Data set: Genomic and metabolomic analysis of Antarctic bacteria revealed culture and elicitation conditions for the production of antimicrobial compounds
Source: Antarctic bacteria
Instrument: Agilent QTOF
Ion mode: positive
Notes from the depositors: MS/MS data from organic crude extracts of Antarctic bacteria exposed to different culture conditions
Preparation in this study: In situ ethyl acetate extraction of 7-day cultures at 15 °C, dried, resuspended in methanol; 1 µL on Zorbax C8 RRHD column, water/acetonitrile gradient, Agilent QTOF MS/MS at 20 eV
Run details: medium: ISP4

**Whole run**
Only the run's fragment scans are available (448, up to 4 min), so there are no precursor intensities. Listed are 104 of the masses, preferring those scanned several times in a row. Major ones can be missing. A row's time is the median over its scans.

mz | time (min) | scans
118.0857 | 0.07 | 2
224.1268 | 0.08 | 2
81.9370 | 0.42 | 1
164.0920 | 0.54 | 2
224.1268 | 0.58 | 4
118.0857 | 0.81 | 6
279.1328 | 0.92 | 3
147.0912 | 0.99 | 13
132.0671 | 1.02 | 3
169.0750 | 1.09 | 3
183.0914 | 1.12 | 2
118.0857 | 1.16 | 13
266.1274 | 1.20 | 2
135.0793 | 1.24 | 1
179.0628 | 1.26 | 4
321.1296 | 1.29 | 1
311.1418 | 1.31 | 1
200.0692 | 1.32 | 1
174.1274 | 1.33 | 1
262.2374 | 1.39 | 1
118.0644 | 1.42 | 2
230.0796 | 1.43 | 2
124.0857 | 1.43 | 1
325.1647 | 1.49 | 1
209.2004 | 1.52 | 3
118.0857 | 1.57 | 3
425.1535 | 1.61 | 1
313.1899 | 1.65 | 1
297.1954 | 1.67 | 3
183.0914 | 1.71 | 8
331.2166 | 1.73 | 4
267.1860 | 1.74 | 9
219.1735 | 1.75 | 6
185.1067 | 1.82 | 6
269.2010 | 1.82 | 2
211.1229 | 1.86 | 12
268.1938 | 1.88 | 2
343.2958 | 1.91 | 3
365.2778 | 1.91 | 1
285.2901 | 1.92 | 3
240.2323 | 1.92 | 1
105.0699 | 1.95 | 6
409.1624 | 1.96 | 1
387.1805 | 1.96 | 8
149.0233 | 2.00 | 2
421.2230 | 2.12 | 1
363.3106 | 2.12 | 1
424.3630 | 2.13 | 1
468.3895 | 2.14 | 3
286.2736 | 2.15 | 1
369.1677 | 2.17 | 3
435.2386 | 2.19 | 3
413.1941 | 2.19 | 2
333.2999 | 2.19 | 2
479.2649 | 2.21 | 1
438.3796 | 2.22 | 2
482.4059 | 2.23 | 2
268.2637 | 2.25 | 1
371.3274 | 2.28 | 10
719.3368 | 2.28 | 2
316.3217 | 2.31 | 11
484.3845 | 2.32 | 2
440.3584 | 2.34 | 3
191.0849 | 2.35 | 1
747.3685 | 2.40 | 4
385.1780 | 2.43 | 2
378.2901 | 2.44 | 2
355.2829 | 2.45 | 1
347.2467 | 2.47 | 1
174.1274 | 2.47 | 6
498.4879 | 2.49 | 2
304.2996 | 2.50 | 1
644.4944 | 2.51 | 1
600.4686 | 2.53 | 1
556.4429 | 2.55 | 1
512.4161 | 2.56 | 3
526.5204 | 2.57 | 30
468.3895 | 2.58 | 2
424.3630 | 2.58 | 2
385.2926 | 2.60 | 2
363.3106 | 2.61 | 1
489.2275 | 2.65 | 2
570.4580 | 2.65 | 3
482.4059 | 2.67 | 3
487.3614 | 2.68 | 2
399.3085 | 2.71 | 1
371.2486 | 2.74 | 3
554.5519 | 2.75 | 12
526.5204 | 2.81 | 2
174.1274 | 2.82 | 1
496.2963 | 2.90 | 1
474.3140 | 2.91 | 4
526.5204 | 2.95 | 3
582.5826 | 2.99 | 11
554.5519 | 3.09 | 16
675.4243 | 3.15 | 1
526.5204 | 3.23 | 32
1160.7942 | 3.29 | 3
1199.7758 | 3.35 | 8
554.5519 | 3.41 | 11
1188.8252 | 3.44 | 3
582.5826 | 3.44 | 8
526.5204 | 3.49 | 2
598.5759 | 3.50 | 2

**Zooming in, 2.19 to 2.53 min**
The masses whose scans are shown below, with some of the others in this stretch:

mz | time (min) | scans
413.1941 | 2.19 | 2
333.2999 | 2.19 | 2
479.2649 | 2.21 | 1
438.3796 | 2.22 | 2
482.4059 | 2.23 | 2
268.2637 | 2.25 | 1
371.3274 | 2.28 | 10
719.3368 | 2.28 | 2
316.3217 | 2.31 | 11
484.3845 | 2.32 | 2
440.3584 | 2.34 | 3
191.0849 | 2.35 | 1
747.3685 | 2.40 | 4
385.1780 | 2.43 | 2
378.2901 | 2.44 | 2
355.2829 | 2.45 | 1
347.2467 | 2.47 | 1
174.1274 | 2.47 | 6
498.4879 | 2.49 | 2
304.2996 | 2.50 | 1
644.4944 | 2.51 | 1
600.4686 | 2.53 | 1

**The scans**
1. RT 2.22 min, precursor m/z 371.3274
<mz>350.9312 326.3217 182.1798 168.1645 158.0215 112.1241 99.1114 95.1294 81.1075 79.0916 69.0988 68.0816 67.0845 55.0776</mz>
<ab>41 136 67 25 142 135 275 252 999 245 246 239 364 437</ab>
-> Ion formula C21H43N2O3+; adduct and structure open. A better scan would help confirm this. Some main peaks are unassigned, so the spectrum may be mixed.

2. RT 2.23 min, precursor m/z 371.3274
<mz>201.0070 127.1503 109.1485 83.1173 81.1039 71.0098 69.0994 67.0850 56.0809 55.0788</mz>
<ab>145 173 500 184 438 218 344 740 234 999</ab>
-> Ion formula C21H43N2O3+; adduct and structure open. A better scan would help confirm this. Some main peaks are unassigned, so the spectrum may be mixed.

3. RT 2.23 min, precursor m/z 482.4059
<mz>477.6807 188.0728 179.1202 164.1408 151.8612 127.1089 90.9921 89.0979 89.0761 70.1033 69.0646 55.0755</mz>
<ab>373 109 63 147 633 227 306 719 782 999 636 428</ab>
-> Ion formula C25H56NO7+; adduct and structure open. A better scan would help confirm this. Some main peaks are unassigned, so the spectrum may be mixed.

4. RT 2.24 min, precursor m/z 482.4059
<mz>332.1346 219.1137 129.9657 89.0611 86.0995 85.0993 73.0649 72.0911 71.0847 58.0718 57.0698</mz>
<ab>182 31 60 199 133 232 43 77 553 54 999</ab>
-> Ion C25H56NO7+, likely [M+NH4]+ of C25H52O7; structure open. Class: Organooxygen compounds. A better scan would help confirm this.
Ranked candidates for C25H52O7 [M+NH4]+: CCCCCCCCCCCCCOCCOCCOCCOCCOCCOCCO, p=0.06; CC(C)CCCCCCCCCCOCCOCCOCCOCCOCCOCCO, p=0.04; CCCCCCCOCCOCCOCCOCCOCCOCCOCCCCCC, p=0.03; something else, p=0.87
Peaks: 57.0698 C4H9+; 71.0847 C5H11+; 73.0649 C4H9O+; 85.0993 C6H13+

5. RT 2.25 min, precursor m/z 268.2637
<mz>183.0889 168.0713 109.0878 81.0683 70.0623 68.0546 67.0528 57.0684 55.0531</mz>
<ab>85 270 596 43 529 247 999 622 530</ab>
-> Ion C17H34NO+, likely [M+H]+ of C17H33NO; structure open.
Ranked candidates for C17H33NO [M+H]+: CCCC1CCC2CCC(CCCCCC(C)O)N12, p=0.11; something else, p=0.89
Peaks: 55.0531 C4H7+; 57.0684 C4H9+; 67.0528 C5H7+; 81.0683 C6H9+

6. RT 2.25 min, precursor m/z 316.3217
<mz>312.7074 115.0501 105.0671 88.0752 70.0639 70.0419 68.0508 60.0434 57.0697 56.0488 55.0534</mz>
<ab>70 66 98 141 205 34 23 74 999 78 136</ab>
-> [M+H]+ of C19H41NO2; a weak lead is 2-[2-hydroxyethyl(pentadecyl)amino]ethanol, CCCCCCCCCCCCCCCN(CCO)CCO or something close to it. Class: Organonitrogen compounds.
Peaks: 55.0534 C4H7+; 56.0488 C3H6N+; 57.0697 C4H9+; 60.0434 C2H6NO+; 70.0639 C4H8N+; 88.0752 C4H10NO+

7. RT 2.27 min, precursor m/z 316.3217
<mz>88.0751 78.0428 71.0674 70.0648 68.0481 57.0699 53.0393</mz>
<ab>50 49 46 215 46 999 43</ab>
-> [M+H]+ of C19H41NO2; a weak lead is 2-[2-hydroxyethyl(pentadecyl)amino]ethanol, CCCCCCCCCCCCCCCN(CCO)CCO or something close to it. Class: Organonitrogen compounds.
Peaks: 53.0393 C4H5+; 57.0699 C4H9+; 68.0481 C4H6N+; 70.0648 C4H8N+; 88.0751 C4H10NO+

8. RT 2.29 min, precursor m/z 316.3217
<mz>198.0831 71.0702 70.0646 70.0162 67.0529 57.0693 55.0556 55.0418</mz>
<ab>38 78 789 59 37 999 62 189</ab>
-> [M+H]+ of C19H41NO2; a weak lead is 2-[2-hydroxyethyl(pentadecyl)amino]ethanol, CCCCCCCCCCCCCCCN(CCO)CCO or something close to it. Class: Organonitrogen compounds.
Peaks: 55.0556 C4H7+; 57.0693 C4H9+; 70.0646 C4H8N+

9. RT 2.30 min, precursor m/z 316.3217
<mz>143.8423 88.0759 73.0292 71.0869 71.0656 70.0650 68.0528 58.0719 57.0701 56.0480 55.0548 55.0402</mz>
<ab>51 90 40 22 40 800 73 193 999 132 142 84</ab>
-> [M+H]+ of C19H41NO2; a weak lead is 2-[2-hydroxyethyl(pentadecyl)amino]ethanol, CCCCCCCCCCCCCCCN(CCO)CCO or something close to it. Class: Organonitrogen compounds.
Peaks: 55.0548 C4H7+; 56.0480 C3H6N+; 57.0701 C4H9+; 70.0650 C4H8N+; 88.0759 C4H10NO+

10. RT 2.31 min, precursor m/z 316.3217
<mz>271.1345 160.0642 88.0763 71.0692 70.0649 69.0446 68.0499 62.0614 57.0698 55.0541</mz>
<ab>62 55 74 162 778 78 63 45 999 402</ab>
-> [M+H]+ of C19H41NO2; a weak lead is 2-[2-hydroxyethyl(pentadecyl)amino]ethanol, CCCCCCCCCCCCCCCN(CCO)CCO or something close to it. Class: Organonitrogen compounds.
Peaks: 55.0541 C4H7+; 57.0698 C4H9+; 62.0614 C2H8NO+; 68.0499 C4H6N+; 70.0649 C4H8N+; 88.0763 C4H10NO+

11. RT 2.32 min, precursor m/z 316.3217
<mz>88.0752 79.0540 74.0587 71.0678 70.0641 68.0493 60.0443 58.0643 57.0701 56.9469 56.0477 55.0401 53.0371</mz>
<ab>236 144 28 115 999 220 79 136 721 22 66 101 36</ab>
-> [M+H]+ of C19H41NO2; a weak lead is 2-[2-hydroxyethyl(pentadecyl)amino]ethanol, CCCCCCCCCCCCCCCN(CCO)CCO or something close to it. Class: Organonitrogen compounds.
Peaks: 56.0477 C3H6N+; 57.0701 C4H9+; 58.0643 C3H8N+; 60.0443 C2H6NO+; 68.0493 C4H6N+; 70.0641 C4H8N+; 79.0540 C6H7+; 88.0752 C4H10NO+

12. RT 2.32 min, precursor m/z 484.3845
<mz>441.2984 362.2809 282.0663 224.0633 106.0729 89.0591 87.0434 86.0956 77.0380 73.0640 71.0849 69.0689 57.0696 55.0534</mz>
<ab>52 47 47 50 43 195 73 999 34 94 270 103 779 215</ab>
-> Ion formula C24H54NO8+; adduct and structure open. Class: Organooxygen compounds. A better scan would help confirm this.
Peaks: 55.0534 C4H7+; 57.0696 C4H9+; 69.0689 C5H9+; 71.0849 C5H11+; 73.0640 C4H9O+; 87.0434 C4H7O2+; 89.0591 C4H9O2+

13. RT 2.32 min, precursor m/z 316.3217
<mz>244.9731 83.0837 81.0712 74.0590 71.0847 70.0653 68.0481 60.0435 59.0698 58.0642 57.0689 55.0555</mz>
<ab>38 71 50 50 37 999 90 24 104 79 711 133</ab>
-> [M+H]+ of C19H41NO2; a weak lead is 2-[2-hydroxyethyl(pentadecyl)amino]ethanol, CCCCCCCCCCCCCCCN(CCO)CCO or something close to it. Class: Organonitrogen compounds.
Peaks: 55.0555 C4H7+; 57.0689 C4H9+; 58.0642 C3H8N+; 68.0481 C4H6N+; 70.0653 C4H8N+; 74.0590 C3H8NO+; 81.0712 C6H9+; 83.0837 C6H11+

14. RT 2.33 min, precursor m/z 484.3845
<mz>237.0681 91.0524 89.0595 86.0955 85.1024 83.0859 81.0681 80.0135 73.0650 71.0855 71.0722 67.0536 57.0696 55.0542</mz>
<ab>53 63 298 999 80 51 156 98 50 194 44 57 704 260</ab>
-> Ion formula C24H54NO8+; adduct and structure open. Class: Organooxygen compounds. A better scan would help confirm this.
Peaks: 55.0542 C4H7+; 57.0696 C4H9+; 67.0536 C5H7+; 71.0855 C5H11+; 73.0650 C4H9O+; 81.0681 C6H9+; 83.0859 C6H11+; 85.1024 C6H13+; 89.0595 C4H9O2+; 91.0524 C7H7+

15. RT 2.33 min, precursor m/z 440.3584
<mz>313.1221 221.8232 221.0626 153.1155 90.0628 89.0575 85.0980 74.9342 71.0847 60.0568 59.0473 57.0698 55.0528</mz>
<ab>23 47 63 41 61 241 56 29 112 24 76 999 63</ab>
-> Ion C22H50NO7+, likely [M+NH4]+ of C22H46O7; structure open. Class: Organooxygen compounds.
Ranked candidates for C22H46O7 [M+NH4]+: CCCCCCCCCCOCCOCCOCCOCCOCCOCCO, p=0.50; something else, p=0.50
Peaks: 55.0528 C4H7+; 57.0698 C4H9+; 59.0473 C3H7O+; 71.0847 C5H11+

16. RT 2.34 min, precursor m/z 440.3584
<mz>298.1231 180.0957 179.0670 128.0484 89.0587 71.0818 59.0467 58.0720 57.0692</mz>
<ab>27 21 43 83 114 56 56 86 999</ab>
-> Ion C22H50NO7+, likely [M+NH4]+ of C22H46O7; structure open. Class: Organooxygen compounds.
Ranked candidates for C22H46O7 [M+NH4]+: CCCCCCCCCCOCCOCCOCCOCCOCCOCCO, p=0.50; something else, p=0.50
Peaks: 57.0692 C4H9+; 89.0587 C4H9O2+

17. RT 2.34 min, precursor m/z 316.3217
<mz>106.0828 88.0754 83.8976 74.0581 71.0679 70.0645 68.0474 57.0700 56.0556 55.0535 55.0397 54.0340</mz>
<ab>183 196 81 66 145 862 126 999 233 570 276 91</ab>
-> [M+H]+ of C19H41NO2; a weak lead is 2-[2-hydroxyethyl(pentadecyl)amino]ethanol, CCCCCCCCCCCCCCCN(CCO)CCO or something close to it. Class: Organonitrogen compounds.
Peaks: 54.0340 C3H4N+; 55.0535 C4H7+; 57.0700 C4H9+; 70.0645 C4H8N+; 88.0754 C4H10NO+

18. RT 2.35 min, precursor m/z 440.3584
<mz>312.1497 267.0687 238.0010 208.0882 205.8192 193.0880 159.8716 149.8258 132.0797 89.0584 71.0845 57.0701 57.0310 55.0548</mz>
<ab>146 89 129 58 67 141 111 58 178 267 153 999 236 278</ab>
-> Ion C22H50NO7+, likely [M+NH4]+ of C22H46O7; structure open. Class: Organooxygen compounds.
Ranked candidates for C22H46O7 [M+NH4]+: CCCCCCCCCCOCCOCCOCCOCCOCCOCCO, p=0.50; something else, p=0.50
Peaks: 55.0548 C4H7+; 57.0701 C4H9+; 71.0845 C5H11+; 89.0584 C4H9O2+

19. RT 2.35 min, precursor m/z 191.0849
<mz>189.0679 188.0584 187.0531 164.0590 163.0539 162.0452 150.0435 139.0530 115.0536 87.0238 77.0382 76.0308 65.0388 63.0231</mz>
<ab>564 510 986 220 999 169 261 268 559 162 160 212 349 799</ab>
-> Best ion formula, uncertain: C15H11+.
Peaks: 63.0231 C5H3+; 65.0388 C5H5+; 77.0382 C6H5+; 115.0536 C9H7+ (C6H4 lost); 139.0530 C11H7+ (C4H4 lost); 163.0539 C13H7+ (C2H4 lost)

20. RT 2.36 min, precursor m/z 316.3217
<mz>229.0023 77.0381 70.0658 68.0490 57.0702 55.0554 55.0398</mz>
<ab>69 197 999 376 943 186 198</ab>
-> [M+H]+ of C19H41NO2; a weak lead is 2-[2-hydroxyethyl(pentadecyl)amino]ethanol, CCCCCCCCCCCCCCCN(CCO)CCO or something close to it. Class: Organonitrogen compounds.
Peaks: 55.0554 C4H7+; 57.0702 C4H9+; 68.0490 C4H6N+; 70.0658 C4H8N+

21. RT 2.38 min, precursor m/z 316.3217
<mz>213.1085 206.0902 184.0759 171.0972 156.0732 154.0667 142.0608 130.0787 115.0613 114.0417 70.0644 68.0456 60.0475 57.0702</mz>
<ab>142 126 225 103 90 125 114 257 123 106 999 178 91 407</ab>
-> Best ion formula, uncertain: C19H42NO2+.

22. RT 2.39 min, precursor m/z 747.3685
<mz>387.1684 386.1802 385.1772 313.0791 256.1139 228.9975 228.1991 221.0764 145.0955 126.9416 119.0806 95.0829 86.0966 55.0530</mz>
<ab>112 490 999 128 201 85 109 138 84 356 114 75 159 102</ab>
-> Fragments with one fitting formula: 145.0955 C6H13N2O2+, 86.0966 C5H12N+, 55.0530 C4H7+.

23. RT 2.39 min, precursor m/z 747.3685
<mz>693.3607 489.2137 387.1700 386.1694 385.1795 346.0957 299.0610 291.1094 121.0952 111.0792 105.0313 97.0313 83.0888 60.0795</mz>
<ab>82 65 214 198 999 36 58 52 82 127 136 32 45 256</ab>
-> Fragments with one fitting formula: 121.0952 C4H13N2O2+, 60.0795 C3H10N+.

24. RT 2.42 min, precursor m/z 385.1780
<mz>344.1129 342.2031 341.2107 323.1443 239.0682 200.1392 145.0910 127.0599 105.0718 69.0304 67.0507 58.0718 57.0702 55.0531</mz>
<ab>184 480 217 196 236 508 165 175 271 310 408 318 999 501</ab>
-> Fragments with one fitting formula: 57.0702 C4H9+, 55.0531 C4H7+.

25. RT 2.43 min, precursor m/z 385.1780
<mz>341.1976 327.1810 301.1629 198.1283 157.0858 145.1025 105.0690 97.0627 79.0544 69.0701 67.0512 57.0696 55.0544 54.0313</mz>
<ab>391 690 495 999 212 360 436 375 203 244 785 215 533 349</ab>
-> Fragments with one fitting formula: 79.0544 C6H7+, 69.0701 C5H9+, 57.0696 C4H9+, 55.0544 C4H7+.

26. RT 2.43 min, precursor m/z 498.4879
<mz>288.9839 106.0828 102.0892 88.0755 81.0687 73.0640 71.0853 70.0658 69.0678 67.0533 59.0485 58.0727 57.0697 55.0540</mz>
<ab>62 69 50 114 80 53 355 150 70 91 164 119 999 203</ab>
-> Ion C31H64NO3+, likely [M+NH4]+ of C31H60O3; structure open.
Peaks: 55.0540 C4H7+; 57.0697 C4H9+; 59.0485 C3H7O+; 67.0533 C5H7+; 71.0853 C5H11+; 73.0640 C4H9O+; 81.0687 C6H9+

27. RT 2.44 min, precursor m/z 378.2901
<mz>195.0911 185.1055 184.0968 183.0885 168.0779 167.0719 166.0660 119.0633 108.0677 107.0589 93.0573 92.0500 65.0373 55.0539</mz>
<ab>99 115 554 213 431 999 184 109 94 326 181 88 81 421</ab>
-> Fragments with one fitting formula: 92.0500 C6H6N+, 55.0539 C4H7+.

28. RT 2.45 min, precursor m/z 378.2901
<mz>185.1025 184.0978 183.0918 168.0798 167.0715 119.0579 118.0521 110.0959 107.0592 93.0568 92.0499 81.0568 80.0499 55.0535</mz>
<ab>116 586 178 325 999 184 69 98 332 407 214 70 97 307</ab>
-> Fragments with one fitting formula: 92.0499 C6H6N+, 80.0499 C5H6N+, 55.0535 C4H7+.

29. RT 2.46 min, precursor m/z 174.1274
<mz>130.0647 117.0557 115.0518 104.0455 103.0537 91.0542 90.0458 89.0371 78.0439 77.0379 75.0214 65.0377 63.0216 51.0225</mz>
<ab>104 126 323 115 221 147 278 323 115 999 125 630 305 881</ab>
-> [M+H]+ of C12H15N; best candidate, uncertain: 2,2,4-Trimethyl-1,2-dihydroquinoline, CC1=CC(C)(C)Nc2ccccc21.
Ranked candidates for C12H15N [M+H]+: 2,2,4-Trimethyl-1,2-dihydroquinoline, CC1=CC(C)(C)Nc2ccccc21, p=0.55; something else, p=0.45
Peaks: 51.0225 C4H3+; 63.0216 C5H3+; 65.0377 C5H5+; 77.0379 C6H5+ (C6H11N lost); 89.0371 C7H5+ (C5H11N lost); 91.0542 C7H7+ (C5H9N lost); 103.0537 C8H7+ (C4H9N lost); 130.0647 C9H8N+ (C3H8 lost)

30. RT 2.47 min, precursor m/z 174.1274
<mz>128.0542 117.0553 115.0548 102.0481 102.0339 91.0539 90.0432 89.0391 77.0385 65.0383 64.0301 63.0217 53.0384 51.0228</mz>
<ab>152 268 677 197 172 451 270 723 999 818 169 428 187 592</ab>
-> [M+H]+ of C12H15N; best candidate, uncertain: 2,2,4-Trimethyl-1,2-dihydroquinoline, CC1=CC(C)(C)Nc2ccccc21.
Ranked candidates for C12H15N [M+H]+: 2,2,4-Trimethyl-1,2-dihydroquinoline, CC1=CC(C)(C)Nc2ccccc21, p=0.55; something else, p=0.45
Peaks: 51.0228 C4H3+; 53.0384 C4H5+; 63.0217 C5H3+; 65.0383 C5H5+; 77.0385 C6H5+ (C6H11N lost); 89.0391 C7H5+ (C5H11N lost); 91.0539 C7H7+ (C5H9N lost); 102.0339 C7H4N+ (C5H12 lost); 115.0548 C9H7+ (C3H9N lost)

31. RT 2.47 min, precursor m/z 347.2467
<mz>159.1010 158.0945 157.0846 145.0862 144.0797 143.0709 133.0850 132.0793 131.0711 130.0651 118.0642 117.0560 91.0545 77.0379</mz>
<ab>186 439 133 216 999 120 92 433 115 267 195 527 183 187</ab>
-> Best ion formula, uncertain: C24H31N2+.
Ranked candidates for C24H30N2 [M+H]+: CC1=CC(C)(C)Nc2ccc(C3(C)CC(C)(C)Nc4ccccc43)cc21, p=0.16; something else, p=0.84
Peaks: 77.0379 C6H5+; 91.0545 C7H7+; 118.0642 C8H8N+; 130.0651 C9H8N+; 132.0793 C9H10N+; 144.0797 C10H10N+; 158.0945 C11H12N+

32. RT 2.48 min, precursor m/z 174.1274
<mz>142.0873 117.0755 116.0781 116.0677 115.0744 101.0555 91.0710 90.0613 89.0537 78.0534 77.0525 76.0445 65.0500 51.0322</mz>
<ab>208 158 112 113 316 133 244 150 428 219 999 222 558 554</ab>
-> Ion formula C12H16N+; adduct and structure open. A better scan would help confirm this. Some main peaks are unassigned, so the spectrum may be mixed.

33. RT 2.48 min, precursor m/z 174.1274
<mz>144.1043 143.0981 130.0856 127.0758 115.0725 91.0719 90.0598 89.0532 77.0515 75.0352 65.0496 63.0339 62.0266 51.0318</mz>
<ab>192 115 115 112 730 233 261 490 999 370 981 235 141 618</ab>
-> Ion formula C12H16N+; adduct and structure open. A better scan would help confirm this. Some main peaks are unassigned, so the spectrum may be mixed.

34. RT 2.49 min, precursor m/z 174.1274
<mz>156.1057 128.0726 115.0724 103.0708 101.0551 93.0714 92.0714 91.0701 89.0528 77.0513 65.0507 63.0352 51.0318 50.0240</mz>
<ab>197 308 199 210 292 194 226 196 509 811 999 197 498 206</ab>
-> Ion formula C12H16N+; adduct and structure open. A better scan would help confirm this. Some main peaks are unassigned, so the spectrum may be mixed.

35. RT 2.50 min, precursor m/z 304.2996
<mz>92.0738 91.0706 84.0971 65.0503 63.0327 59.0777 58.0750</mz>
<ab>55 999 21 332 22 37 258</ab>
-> Ion formula C21H38N+; adduct and structure open. Some main peaks are unassigned, so the spectrum may be mixed.

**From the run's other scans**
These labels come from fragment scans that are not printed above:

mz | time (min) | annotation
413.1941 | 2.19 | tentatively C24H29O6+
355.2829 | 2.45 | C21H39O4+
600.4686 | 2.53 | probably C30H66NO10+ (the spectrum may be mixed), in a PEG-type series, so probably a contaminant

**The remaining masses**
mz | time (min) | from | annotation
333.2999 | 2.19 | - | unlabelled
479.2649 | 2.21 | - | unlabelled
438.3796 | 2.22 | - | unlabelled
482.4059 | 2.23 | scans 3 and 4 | probably C25H52O7 [M+NH4]+
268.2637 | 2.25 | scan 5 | probably C17H33NO [M+H]+
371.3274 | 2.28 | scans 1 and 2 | probably C21H43N2O3+ (the spectrum may be mixed)
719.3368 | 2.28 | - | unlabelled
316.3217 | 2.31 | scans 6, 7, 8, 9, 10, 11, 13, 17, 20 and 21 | tentatively 2-[2-hydroxyethyl(pentadecyl)amino]ethanol or an isomer, C19H41NO2 [M+H]+, usually a lab contaminant
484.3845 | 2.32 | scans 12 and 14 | probably C24H54NO8+
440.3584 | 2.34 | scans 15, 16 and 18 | probably C22H46O7 [M+NH4]+
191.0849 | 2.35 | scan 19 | tentatively C15H11+
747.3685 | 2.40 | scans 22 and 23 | unlabelled
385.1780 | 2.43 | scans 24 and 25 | unlabelled
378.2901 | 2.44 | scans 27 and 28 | unlabelled
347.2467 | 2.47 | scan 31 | tentatively C24H31N2+
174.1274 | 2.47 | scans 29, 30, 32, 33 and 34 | tentatively 2,2,4-Trimethyl-1,2-dihydroquinoline, C12H15N [M+H]+, usually a lab contaminant
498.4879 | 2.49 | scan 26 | probably C31H60O3 [M+NH4]+
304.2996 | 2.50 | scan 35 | probably C21H38N+ (the spectrum may be mixed)
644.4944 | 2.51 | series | probably an ethoxylated polymer, one of a series with steps of C2H4O